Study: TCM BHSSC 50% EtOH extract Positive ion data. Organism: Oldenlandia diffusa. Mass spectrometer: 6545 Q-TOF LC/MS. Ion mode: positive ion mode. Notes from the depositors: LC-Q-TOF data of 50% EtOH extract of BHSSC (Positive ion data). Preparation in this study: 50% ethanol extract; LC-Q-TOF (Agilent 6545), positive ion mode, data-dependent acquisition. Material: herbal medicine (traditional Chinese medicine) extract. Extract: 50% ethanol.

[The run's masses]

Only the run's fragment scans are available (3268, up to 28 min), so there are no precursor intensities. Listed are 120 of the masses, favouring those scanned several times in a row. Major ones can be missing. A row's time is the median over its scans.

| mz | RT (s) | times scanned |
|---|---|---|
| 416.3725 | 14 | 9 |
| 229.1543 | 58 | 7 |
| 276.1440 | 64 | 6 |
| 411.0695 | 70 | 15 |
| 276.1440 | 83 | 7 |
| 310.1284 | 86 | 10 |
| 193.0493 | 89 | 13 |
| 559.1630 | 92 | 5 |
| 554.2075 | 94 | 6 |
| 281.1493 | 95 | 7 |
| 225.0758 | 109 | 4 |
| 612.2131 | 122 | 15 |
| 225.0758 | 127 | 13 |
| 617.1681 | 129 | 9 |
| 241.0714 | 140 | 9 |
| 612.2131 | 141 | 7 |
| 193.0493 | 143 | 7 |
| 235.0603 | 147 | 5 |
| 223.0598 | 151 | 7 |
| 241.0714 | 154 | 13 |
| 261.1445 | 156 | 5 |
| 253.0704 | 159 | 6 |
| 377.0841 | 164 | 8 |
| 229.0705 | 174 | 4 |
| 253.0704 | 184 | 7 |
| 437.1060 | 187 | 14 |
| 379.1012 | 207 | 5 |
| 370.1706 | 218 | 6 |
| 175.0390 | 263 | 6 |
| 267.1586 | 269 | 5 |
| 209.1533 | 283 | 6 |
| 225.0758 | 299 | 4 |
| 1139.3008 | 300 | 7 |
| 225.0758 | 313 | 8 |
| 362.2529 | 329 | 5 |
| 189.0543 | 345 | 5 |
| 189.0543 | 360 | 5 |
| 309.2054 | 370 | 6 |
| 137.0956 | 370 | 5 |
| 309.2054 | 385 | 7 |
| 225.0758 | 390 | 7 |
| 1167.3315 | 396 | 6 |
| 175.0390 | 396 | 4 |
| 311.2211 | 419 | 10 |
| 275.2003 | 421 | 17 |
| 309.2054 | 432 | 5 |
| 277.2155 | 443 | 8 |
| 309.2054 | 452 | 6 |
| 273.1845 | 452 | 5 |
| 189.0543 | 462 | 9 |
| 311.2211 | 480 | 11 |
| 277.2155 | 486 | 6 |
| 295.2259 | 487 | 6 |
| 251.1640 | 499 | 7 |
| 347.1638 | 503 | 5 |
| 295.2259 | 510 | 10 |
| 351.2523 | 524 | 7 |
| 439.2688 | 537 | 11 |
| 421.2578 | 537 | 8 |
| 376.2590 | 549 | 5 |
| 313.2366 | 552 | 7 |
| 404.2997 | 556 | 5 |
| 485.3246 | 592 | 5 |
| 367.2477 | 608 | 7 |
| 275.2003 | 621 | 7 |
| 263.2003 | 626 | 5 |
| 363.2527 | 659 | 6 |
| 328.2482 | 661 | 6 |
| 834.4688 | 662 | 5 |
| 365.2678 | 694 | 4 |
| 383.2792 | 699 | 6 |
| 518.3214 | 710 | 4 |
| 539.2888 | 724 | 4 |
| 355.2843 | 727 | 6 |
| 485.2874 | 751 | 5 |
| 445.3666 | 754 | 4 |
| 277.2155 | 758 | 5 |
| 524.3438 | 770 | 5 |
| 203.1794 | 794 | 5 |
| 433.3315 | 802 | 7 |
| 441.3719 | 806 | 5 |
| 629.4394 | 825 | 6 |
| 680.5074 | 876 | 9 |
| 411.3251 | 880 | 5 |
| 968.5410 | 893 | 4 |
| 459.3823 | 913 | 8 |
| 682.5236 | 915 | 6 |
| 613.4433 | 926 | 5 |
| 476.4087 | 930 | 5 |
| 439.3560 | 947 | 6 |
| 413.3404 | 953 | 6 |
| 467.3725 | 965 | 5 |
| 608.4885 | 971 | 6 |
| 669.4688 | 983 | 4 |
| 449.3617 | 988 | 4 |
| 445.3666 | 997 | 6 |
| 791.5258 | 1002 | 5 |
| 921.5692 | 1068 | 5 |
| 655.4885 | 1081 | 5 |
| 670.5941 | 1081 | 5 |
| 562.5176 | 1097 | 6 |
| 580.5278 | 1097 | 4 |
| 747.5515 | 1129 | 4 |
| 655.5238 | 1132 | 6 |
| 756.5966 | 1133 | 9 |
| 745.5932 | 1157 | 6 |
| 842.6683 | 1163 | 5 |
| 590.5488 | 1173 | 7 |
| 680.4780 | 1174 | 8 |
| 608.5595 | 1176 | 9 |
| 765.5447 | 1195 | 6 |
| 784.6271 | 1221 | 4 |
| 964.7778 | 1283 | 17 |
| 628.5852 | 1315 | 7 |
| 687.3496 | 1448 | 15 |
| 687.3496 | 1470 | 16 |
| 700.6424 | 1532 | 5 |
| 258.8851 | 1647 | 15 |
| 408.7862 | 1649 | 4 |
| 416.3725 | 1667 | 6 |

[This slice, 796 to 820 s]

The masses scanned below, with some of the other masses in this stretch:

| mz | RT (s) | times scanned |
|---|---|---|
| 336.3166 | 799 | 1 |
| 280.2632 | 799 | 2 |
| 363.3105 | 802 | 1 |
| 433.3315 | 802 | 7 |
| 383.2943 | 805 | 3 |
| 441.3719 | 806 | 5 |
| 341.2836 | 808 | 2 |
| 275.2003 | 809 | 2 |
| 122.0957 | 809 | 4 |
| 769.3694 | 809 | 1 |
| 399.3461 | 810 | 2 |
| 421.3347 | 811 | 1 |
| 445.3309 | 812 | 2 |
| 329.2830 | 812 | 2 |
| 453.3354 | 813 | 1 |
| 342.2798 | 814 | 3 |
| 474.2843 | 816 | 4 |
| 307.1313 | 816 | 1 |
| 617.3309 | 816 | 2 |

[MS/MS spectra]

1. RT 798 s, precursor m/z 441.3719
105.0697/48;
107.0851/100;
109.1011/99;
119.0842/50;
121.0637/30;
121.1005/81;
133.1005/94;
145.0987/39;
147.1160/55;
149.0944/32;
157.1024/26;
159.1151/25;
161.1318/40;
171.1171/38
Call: The ion is C30H49O2+. Estimated probability 1.00.
Annotated peaks:
- m/z 105.0697 C8H9+
- m/z 107.0851 C8H11+
- m/z 109.1011 C8H13+
- m/z 119.0842 C9H11+
- m/z 121.0637 C8H9O+
- m/z 147.1160 C11H15+
- m/z 149.0944 C10H13O+
- m/z 159.1151 C12H15+
- m/z 161.1318 C12H17+

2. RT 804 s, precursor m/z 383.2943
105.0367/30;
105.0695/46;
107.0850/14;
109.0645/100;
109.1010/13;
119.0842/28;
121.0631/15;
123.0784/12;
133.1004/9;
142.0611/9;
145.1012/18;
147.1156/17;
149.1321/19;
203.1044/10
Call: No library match. Ranked ion formulas (unconfirmed): C26H39O2+, score 0.49. Small ions: 149.1321 C11H17+, 147.1156 C11H15+, 109.1010 C8H13+, 109.0645 C7H9O+, 107.0850 C8H11+, 105.0695 C8H9+.

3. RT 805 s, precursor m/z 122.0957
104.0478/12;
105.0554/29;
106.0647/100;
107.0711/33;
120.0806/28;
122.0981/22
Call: Tentatively N,N-Dimethylaniline, CN(C)c1ccccc1 (C8H11N, [M+H]+).

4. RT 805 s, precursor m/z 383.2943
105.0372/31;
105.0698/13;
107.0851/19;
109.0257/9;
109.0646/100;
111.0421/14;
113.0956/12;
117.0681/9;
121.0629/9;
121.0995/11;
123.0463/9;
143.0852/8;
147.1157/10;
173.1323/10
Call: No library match. No formula scored well. Small ions: 147.1157 C11H15+, 143.0852 C11H11+, 113.0956 C7H13O+, 109.0646 C7H9O+, 107.0851 C8H11+, 105.0698 C8H9+.

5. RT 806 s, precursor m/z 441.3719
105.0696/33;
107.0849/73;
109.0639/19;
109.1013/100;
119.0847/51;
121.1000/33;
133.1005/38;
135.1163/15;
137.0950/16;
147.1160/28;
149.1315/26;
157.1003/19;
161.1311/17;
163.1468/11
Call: The ion is C30H49O2+. Estimated probability 1.00.
Annotated peaks:
- m/z 105.0696 C8H9+
- m/z 107.0849 C8H11+
- m/z 109.0639 C7H9O+
- m/z 109.1013 C8H13+
- m/z 119.0847 C9H11+
- m/z 135.1163 C10H15+
- m/z 137.0950 C9H13O+
- m/z 147.1160 C11H15+
- m/z 149.1315 C11H17+
- m/z 157.1003 C12H13+
- m/z 161.1311 C12H17+
- m/z 163.1468 C12H19+

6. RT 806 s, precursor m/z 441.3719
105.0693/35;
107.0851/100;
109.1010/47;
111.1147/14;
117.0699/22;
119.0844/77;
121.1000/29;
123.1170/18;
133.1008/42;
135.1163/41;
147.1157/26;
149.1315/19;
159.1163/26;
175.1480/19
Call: The ion is C30H49O2+. Estimated probability 1.00.
Annotated peaks:
- m/z 105.0693 C8H9+
- m/z 107.0851 C8H11+
- m/z 109.1010 C8H13+
- m/z 117.0699 C9H9+
- m/z 119.0844 C9H11+
- m/z 123.1170 C9H15+
- m/z 135.1163 C10H15+
- m/z 147.1157 C11H15+
- m/z 149.1315 C11H17+
- m/z 159.1163 C12H15+
- m/z 175.1480 C13H19+

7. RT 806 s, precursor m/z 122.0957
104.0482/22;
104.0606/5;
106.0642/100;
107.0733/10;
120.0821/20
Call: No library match. Ranked ion formulas (unconfirmed): C8H12N+, score 0.27. Small ions: 106.0642 C7H8N+.

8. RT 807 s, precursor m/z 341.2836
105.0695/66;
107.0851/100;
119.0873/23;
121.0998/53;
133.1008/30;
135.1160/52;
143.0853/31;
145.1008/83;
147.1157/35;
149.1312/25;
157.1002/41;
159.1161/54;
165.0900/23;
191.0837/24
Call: Ion formula probably C24H37O+. Estimated probability 0.81.
Annotated peaks:
- m/z 105.0695 C8H9+
- m/z 107.0851 C8H11+
- m/z 135.1160 C10H15+
- m/z 143.0853 C11H11+
- m/z 145.1008 C11H13+
- m/z 147.1157 C11H15+
- m/z 149.1312 C11H17+
- m/z 157.1002 C12H13+
- m/z 159.1161 C12H15+

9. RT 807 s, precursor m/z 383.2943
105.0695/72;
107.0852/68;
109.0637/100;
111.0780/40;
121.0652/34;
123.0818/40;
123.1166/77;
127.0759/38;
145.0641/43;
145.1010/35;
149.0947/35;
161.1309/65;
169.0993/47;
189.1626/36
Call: Ion formula probably C26H39O2+. Estimated probability 0.66.
Annotated peaks:
- m/z 105.0695 C8H9+
- m/z 107.0852 C8H11+
- m/z 109.0637 C7H9O+
- m/z 123.1166 C9H15+
- m/z 145.0641 C10H9O+
- m/z 145.1010 C11H13+
- m/z 149.0947 C10H13O+
- m/z 161.1309 C12H17+
- m/z 169.0993 C13H13+
- m/z 189.1626 C14H21+

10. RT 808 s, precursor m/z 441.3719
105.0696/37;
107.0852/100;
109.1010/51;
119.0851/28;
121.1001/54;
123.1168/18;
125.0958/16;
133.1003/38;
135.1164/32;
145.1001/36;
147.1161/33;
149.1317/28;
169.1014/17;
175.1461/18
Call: The ion is C30H49O2+. Estimated probability 1.00.
Annotated peaks:
- m/z 105.0696 C8H9+
- m/z 107.0852 C8H11+
- m/z 109.1010 C8H13+
- m/z 119.0851 C9H11+
- m/z 123.1168 C9H15+
- m/z 125.0958 C8H13O+
- m/z 135.1164 C10H15+
- m/z 145.1001 C11H13+
- m/z 147.1161 C11H15+
- m/z 149.1317 C11H17+

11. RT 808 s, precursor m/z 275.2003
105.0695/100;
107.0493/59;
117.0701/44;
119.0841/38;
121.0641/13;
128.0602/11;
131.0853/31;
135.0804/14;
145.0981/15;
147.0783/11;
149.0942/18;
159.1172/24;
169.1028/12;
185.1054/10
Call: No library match. No formula scored well. Small ions: 135.0804 C9H11O+, 131.0853 C10H11+, 121.0641 C8H9O+, 105.0695 C8H9+.

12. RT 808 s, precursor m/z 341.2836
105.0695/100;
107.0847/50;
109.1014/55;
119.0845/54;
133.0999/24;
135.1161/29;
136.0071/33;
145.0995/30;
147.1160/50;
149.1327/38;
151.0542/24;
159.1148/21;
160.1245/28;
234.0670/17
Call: The ion is C24H37O+. Estimated probability 0.93.
Annotated peaks:
- m/z 105.0695 C8H9+
- m/z 107.0847 C8H11+
- m/z 109.1014 C8H13+
- m/z 119.0845 C9H11+
- m/z 135.1161 C10H15+
- m/z 145.0995 C11H13+
- m/z 147.1160 C11H15+
- m/z 149.1327 C11H17+
- m/z 160.1245 C12H16+•

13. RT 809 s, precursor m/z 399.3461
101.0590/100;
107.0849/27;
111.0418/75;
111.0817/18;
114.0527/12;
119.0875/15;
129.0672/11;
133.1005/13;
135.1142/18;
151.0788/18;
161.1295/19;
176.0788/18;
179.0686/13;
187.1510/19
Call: Ion formula probably C24H47O4+. Some main peaks are unassigned, so the spectrum may be mixed.

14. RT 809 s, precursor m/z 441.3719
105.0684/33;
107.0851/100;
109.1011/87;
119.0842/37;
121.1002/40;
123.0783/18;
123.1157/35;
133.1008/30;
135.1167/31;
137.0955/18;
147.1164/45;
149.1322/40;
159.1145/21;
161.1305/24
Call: The ion is C30H49O2+. Estimated probability 1.00.
Annotated peaks:
- m/z 105.0684 C8H9+
- m/z 107.0851 C8H11+
- m/z 109.1011 C8H13+
- m/z 119.0842 C9H11+
- m/z 123.1157 C9H15+
- m/z 135.1167 C10H15+
- m/z 137.0955 C9H13O+
- m/z 147.1164 C11H15+
- m/z 149.1322 C11H17+

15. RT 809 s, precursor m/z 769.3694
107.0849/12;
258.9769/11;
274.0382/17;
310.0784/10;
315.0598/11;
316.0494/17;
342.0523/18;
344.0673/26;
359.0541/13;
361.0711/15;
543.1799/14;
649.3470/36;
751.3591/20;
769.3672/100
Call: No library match. No formula scored well. Losses from the precursor: H2O to 751.3591. Small ions: 107.0849 C8H11+.

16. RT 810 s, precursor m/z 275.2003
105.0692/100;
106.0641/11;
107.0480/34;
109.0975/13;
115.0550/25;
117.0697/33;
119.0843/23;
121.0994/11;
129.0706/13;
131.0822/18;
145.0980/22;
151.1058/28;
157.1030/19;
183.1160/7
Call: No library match. No formula scored well. Small ions: 117.0697 C9H9+, 105.0692 C8H9+.

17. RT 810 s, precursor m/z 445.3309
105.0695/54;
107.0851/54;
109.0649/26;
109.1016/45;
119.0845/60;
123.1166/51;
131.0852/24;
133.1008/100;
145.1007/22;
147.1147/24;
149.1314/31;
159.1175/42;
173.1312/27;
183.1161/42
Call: Ion formula probably C28H45O4+. Estimated probability 0.83.
Annotated peaks:
- m/z 105.0695 C8H9+
- m/z 107.0851 C8H11+
- m/z 109.0649 C7H9O+
- m/z 109.1016 C8H13+
- m/z 119.0845 C9H11+
- m/z 123.1166 C9H15+
- m/z 131.0852 C10H11+
- m/z 145.1007 C11H13+
- m/z 149.1314 C11H17+
- m/z 173.1312 C13H17+
- m/z 183.1161 C14H15+

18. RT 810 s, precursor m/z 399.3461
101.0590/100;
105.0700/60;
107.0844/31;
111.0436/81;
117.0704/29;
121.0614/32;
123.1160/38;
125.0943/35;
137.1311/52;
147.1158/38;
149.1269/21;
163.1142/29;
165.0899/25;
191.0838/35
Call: The ion is C24H47O4+. Estimated probability 0.92.
Annotated peaks:
- m/z 101.0590 C5H9O2+
- m/z 105.0700 C8H9+
- m/z 107.0844 C8H11+
- m/z 111.0436 C6H7O2+
- m/z 123.1160 C9H15+
- m/z 137.1311 C10H17+
- m/z 147.1158 C11H15+
- m/z 165.0899 C10H13O2+

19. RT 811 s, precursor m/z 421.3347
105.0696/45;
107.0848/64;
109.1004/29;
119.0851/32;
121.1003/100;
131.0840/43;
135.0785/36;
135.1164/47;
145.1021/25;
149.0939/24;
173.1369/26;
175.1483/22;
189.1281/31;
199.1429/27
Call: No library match. No formula scored well. Small ions: 135.1164 C10H15+, 119.0851 C9H11+, 109.1004 C8H13+, 107.0848 C8H11+, 105.0696 C8H9+.

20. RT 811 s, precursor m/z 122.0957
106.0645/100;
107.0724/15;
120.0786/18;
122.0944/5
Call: Tentatively N,N-Dimethylaniline, CN(C)c1ccccc1 (C8H11N, [M+H]+). Estimated probability 0.58. Likely class: Pyridines and derivatives.
Chance of each structure for C8H11N [M+H]+:
- N,N-Dimethylaniline, CN(C)c1ccccc1: 58%
- 2,4,6-Trimethylpyridine, Cc1cc(C)nc(C)c1: 5%
- something else: 37%
Annotated peaks:
- m/z 106.0645 C7H8N+ (CH4 lost)
- m/z 107.0724 C7H9N+•
- m/z 122.0944 C8H12N+ precursor

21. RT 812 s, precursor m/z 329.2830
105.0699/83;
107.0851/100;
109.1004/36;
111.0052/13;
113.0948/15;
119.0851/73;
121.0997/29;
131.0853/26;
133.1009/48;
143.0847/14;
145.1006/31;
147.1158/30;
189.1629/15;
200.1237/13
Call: The ion is C23H37O+. Estimated probability 0.99.
Annotated peaks:
- m/z 105.0699 C8H9+
- m/z 107.0851 C8H11+
- m/z 109.1004 C8H13+
- m/z 113.0948 C7H13O+
- m/z 119.0851 C9H11+
- m/z 131.0853 C10H11+
- m/z 143.0847 C11H11+
- m/z 145.1006 C11H13+
- m/z 147.1158 C11H15+
- m/z 189.1629 C14H21+

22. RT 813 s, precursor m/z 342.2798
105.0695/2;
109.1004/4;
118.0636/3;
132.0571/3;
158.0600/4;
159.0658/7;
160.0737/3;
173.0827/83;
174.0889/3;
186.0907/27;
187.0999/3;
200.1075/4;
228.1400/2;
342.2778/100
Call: Tentatively Dihydroevocarpine, CCCCCCCCCCCCCc1cc(=O)c2ccccc2n1C or a related isomer (C23H35NO, [M+H]+). Estimated probability 0.61.
Annotated peaks:
- m/z 109.1004 C8H13+
- m/z 158.0600 C10H8NO+
- m/z 173.0827 C11H11NO+•
- m/z 186.0907 C12H12NO+
- m/z 342.2778 C23H36NO+ precursor

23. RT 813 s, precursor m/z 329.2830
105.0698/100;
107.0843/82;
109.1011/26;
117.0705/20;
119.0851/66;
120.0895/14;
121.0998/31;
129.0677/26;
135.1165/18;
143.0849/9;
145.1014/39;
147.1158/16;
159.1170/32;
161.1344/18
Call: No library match. No formula scored well. Small ions: 147.1158 C11H15+, 143.0849 C11H11+, 135.1165 C10H15+, 119.0851 C9H11+, 109.1011 C8H13+, 105.0698 C8H9+.

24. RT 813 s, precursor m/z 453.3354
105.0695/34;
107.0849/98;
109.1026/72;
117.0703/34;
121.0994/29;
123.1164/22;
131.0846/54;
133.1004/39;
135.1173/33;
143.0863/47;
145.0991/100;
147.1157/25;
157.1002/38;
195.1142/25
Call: The ion is C30H45O3+.

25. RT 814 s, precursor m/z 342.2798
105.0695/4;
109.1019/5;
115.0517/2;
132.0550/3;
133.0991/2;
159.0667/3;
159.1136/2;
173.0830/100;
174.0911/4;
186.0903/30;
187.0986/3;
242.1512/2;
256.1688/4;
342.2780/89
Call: Tentatively Dihydroevocarpine, CCCCCCCCCCCCCc1cc(=O)c2ccccc2n1C or a related isomer (C23H35NO, [M+H]+). Estimated probability 0.61.
Annotated peaks:
- m/z 105.0695 C8H9+
- m/z 173.0830 C11H11NO+•
- m/z 174.0911 C11H12NO+
- m/z 186.0903 C12H12NO+
- m/z 256.1688 C17H22NO+ (C6H14 lost)
- m/z 342.2780 C23H36NO+ precursor

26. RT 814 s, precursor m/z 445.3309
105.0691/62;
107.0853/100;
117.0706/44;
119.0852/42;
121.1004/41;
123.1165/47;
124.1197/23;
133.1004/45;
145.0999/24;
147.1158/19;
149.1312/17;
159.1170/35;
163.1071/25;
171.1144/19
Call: The ion is C28H45O4+. Estimated probability 0.92.
Annotated peaks:
- m/z 105.0691 C8H9+
- m/z 107.0853 C8H11+
- m/z 119.0852 C9H11+
- m/z 123.1165 C9H15+
- m/z 145.0999 C11H13+
- m/z 147.1158 C11H15+
- m/z 149.1312 C11H17+
- m/z 159.1170 C12H15+

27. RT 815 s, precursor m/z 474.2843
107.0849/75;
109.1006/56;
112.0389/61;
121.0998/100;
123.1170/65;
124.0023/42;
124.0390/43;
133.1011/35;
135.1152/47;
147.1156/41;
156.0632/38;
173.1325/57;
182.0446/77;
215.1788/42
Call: The ion is C27H40NO6+. Estimated probability 0.94.
Annotated peaks:
- m/z 107.0849 C8H11+
- m/z 109.1006 C8H13+
- m/z 112.0389 C5H6NO2+
- m/z 123.1170 C9H15+
- m/z 124.0390 C6H6NO2+
- m/z 135.1152 C10H15+
- m/z 147.1156 C11H15+
- m/z 173.1325 C13H17+
- m/z 182.0446 C8H8NO4+
- m/z 215.1788 C16H23+

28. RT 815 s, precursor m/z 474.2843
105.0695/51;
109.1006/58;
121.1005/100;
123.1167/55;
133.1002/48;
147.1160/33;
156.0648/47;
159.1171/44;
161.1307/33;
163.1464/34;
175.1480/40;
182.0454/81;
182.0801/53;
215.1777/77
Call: Ion formula probably C27H40NO6+. Estimated probability 0.63.
Annotated peaks:
- m/z 105.0695 C8H9+
- m/z 109.1006 C8H13+
- m/z 123.1167 C9H15+
- m/z 147.1160 C11H15+
- m/z 156.0648 C7H10NO3+
- m/z 161.1307 C12H17+
- m/z 163.1464 C12H19+
- m/z 175.1480 C13H19+
- m/z 182.0801 C9H12NO3+
- m/z 215.1777 C16H23+

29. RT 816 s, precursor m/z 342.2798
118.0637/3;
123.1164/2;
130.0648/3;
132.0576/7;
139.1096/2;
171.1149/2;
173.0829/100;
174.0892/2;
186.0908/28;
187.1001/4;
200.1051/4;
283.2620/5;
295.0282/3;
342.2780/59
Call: Tentatively Dihydroevocarpine, CCCCCCCCCCCCCc1cc(=O)c2ccccc2n1C or a related isomer (C23H35NO, [M+H]+). Estimated probability 0.61.
Annotated peaks:
- m/z 173.0829 C11H11NO+•
- m/z 186.0908 C12H12NO+
- m/z 342.2780 C23H36NO+ precursor

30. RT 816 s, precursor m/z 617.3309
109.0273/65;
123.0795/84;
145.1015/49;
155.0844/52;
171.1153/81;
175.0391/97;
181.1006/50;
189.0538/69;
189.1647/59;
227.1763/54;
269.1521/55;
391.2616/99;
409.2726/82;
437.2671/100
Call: Ion formula probably C34H49O10+. Estimated probability 0.87.
Annotated peaks:
- m/z 109.0273 C6H5O2+
- m/z 123.0795 C8H11O+
- m/z 155.0844 C12H11+
- m/z 171.1153 C13H15+
- m/z 175.0391 C10H7O3+
- m/z 181.1006 C14H13+
- m/z 189.0538 C11H9O3+
- m/z 269.1521 C18H21O2+
- m/z 391.2616 C27H35O2+
- m/z 409.2726 C27H37O3+
- m/z 437.2671 C28H37O4+

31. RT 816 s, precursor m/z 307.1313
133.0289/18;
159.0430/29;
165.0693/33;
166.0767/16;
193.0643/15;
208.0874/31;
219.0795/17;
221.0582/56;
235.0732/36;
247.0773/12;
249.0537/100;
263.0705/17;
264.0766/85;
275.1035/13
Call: Probably not a sample metabolite as such: calcium adduct ion, CaC14H23N2O3+. Estimated probability 0.77.

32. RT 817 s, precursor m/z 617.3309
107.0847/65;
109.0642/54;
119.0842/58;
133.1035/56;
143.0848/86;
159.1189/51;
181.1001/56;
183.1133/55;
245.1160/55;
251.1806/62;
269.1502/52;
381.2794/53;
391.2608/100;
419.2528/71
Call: Ion formula probably C34H49O10+. Estimated probability 0.57.
Annotated peaks:
- m/z 107.0847 C8H11+
- m/z 109.0642 C7H9O+
- m/z 119.0842 C9H11+
- m/z 143.0848 C11H11+
- m/z 181.1001 C14H13+
- m/z 245.1160 C15H17O3+
- m/z 391.2608 C27H35O2+

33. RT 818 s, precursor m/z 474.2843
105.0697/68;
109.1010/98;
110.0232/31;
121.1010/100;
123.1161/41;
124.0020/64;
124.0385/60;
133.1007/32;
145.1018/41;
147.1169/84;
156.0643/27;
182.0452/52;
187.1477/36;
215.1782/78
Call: Ion formula probably C27H40NO6+. Estimated probability 0.72.
Annotated peaks:
- m/z 105.0697 C8H9+
- m/z 109.1010 C8H13+
- m/z 110.0232 C5H4NO2+
- m/z 123.1161 C9H15+
- m/z 124.0385 C6H6NO2+
- m/z 147.1169 C11H15+
- m/z 156.0643 C7H10NO3+
- m/z 187.1477 C14H19+
- m/z 215.1782 C16H23+

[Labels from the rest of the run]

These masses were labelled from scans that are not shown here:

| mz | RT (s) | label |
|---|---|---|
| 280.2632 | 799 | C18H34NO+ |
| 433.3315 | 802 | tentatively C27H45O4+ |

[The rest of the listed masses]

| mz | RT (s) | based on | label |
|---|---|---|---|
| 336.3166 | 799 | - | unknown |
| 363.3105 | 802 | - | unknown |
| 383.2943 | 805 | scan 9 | tentatively C26H39O2+ |
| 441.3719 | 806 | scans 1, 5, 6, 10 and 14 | C30H49O2+ |
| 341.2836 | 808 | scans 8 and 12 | tentatively C24H37O+ |
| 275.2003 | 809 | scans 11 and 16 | unknown |
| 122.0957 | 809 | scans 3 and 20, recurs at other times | tentatively N,N-Dimethylaniline, C8H11N [M+H]+, usually a lab contaminant (perhaps background, or a peak's tail) |
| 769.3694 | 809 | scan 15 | unknown |
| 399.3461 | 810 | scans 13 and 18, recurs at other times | tentatively C24H47O4+ (the spectrum may be mixed) (perhaps background, or a peak's tail) |
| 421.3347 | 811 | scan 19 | unknown |
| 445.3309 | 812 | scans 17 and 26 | tentatively C28H45O4+ |
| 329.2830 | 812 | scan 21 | C23H37O+ |
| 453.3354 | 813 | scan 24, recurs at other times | probably C30H45O3+ (perhaps background, or a peak's tail) |
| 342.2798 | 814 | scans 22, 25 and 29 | tentatively Dihydroevocarpine or an isomer, C23H35NO [M+H]+ |
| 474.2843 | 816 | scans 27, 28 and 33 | C27H40NO6+ |
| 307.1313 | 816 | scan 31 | probably a calcium adduct ion |
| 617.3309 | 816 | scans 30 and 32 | tentatively C34H49O10+ |